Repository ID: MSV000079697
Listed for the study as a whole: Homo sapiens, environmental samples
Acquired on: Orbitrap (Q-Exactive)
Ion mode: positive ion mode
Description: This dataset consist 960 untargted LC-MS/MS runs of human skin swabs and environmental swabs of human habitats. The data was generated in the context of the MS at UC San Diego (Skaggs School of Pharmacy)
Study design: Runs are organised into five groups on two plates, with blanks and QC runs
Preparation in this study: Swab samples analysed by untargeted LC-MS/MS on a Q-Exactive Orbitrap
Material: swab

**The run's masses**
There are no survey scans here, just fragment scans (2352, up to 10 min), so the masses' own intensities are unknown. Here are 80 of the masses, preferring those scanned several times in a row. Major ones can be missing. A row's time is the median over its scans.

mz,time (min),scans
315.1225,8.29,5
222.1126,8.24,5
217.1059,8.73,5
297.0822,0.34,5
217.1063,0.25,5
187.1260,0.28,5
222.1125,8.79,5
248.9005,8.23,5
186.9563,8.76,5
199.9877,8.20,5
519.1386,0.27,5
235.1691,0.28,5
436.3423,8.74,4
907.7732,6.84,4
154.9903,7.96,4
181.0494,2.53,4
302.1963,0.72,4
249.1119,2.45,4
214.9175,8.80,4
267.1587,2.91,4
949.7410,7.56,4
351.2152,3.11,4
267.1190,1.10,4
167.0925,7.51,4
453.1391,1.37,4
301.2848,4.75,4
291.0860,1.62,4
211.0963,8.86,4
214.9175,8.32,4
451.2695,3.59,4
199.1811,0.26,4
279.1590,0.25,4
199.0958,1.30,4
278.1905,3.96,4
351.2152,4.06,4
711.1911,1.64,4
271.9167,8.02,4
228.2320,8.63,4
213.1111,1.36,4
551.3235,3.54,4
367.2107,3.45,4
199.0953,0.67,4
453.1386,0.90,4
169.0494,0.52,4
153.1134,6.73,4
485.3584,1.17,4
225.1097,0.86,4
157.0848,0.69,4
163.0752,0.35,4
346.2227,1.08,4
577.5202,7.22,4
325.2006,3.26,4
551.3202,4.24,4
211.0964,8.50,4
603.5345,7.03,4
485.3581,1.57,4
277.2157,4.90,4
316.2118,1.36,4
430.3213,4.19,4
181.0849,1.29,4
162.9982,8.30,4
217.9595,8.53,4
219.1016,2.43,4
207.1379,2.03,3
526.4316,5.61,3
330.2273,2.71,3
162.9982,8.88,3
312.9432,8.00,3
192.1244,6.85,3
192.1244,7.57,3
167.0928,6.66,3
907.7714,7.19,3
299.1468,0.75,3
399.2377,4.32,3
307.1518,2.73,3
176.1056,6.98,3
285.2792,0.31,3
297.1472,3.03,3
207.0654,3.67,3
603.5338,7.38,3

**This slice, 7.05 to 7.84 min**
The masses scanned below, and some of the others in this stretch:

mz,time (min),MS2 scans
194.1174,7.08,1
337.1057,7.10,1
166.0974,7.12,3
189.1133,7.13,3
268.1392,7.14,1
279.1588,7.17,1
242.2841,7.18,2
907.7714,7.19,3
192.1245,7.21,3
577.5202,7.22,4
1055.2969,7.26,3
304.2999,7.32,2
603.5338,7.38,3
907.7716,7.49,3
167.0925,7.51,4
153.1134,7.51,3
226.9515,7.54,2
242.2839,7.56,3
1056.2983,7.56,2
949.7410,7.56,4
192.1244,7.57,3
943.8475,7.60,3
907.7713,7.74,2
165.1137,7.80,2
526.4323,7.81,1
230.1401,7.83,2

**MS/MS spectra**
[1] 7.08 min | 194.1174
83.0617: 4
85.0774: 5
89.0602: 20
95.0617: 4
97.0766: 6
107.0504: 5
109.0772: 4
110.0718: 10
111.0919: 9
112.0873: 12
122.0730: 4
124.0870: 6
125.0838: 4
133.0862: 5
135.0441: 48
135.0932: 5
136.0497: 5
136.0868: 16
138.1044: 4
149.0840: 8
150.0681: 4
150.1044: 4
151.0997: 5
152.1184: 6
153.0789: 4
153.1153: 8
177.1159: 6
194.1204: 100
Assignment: Losses from the precursor: C3H9N to 135.0441. Small ions: 152.1184 C8H14N3+, 136.0868 C7H10N3+, 124.0870 C6H10N3+, 89.0602 C4H9O2+. No formula scored well. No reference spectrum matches.

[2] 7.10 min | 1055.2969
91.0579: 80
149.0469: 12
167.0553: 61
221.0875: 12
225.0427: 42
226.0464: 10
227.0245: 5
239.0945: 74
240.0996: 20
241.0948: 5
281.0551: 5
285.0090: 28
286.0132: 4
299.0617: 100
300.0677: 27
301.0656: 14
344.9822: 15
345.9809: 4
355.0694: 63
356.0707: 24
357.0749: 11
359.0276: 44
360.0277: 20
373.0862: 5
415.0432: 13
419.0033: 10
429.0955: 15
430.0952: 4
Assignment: Likely siloxane background ion. Estimated probability 0.95.

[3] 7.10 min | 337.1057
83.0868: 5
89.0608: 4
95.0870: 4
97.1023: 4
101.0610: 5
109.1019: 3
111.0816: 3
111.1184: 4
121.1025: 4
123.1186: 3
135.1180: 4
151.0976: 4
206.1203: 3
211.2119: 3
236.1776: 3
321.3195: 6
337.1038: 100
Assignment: Tentative composition C18H18NaO5+. This scan alone may not settle the call.

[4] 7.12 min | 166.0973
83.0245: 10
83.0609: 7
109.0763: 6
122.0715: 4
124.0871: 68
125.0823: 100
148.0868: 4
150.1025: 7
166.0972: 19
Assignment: Likely formula C8H11N3O ([M+H]+, ion C8H12N3O+).

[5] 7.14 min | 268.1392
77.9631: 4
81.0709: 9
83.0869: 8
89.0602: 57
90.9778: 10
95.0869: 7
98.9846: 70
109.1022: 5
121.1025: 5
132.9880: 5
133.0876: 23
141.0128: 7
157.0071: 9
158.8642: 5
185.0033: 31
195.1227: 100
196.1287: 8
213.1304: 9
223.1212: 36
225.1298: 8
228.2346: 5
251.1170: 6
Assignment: Tentative composition C10H22NO7+. This spectrum alone may not be enough to confirm it.

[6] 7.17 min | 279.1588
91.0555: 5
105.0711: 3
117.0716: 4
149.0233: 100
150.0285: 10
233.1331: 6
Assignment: Likely formula C16H22O4 ([M+H]+, ion C16H23O4+). This scan alone may not settle the call. Estimated probability 0.83.
Annotated peaks: 149.0233 = C8H5O3+

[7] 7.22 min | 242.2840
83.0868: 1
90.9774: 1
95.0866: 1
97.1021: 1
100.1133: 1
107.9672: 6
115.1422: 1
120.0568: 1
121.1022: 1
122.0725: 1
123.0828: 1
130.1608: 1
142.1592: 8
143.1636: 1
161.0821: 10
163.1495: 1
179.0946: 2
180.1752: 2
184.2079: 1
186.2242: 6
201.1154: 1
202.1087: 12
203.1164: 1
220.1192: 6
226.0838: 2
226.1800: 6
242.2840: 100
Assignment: Tentative composition C16H36N+.

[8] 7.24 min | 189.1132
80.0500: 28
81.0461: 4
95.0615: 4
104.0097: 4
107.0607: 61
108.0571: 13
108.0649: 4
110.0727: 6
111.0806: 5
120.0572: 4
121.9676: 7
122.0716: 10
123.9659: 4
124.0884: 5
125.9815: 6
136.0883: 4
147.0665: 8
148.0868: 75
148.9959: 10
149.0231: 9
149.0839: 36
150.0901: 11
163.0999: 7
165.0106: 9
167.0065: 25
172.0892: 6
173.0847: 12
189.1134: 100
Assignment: Tentative composition C10H13N4+. Estimated probability 0.88.
Annotated peaks: 189.1134 = C10H13N4+ precursor; 148.0868 = C8H10N3+ loss of C2H3N; 147.0665 = C7H7N4+ loss of C3H6; 122.0716 = C6H8N3+ loss of C4H5N; 107.0607 = C6H7N2+ loss of C4H6N2; 80.0500 = C5H6N+

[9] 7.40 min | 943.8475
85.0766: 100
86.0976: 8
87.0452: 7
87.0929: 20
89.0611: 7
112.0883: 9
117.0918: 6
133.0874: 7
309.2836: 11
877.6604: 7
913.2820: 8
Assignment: Small ions: 117.0918 C6H13O2+, 85.0766 C4H9N2+. No formula scored well. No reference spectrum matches.

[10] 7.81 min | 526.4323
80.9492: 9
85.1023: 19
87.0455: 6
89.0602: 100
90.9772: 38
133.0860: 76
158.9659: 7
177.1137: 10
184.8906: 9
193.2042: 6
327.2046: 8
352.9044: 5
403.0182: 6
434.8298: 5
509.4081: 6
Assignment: Tentative composition C27H60NO8+. This scan alone may not settle the call. Estimated probability 0.61.
Ranked candidates for C27H56O8 [M+NH4]+: CCCCCCCCCCCCCOCCOCCOCCOCCOCCOCCOCCO (0.10); CCCCCCCCCCCC(C)OCCOCCOCCOCCOCCOCCOCCO (in silico) (0.06); not listed (0.84)
Annotated peaks: 85.1023 = C6H13+

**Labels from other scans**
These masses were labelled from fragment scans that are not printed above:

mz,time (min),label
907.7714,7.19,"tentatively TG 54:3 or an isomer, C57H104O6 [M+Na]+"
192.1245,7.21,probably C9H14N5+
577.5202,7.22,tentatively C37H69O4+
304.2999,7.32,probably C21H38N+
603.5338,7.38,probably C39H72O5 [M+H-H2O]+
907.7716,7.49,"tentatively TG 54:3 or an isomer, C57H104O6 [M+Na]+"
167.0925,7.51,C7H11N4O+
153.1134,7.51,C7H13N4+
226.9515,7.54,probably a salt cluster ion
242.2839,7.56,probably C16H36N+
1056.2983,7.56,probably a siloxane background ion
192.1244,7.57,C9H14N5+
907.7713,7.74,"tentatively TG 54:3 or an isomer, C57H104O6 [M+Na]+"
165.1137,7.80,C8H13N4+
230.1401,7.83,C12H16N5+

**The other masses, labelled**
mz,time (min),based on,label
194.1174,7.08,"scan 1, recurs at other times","unassigned (perhaps background, or a peak's tail)"
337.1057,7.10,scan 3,tentatively C18H18NaO5+
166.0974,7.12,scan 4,probably C8H11N3O [M+H]+
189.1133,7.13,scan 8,tentatively C10H13N4+
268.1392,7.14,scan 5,tentatively C10H22NO7+
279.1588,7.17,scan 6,probably C16H22O4 [M+H]+
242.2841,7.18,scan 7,tentatively C16H36N+
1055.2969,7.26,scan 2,probably a siloxane background ion
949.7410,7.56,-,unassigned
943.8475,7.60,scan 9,unassigned
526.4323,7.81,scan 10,tentatively C27H60NO8+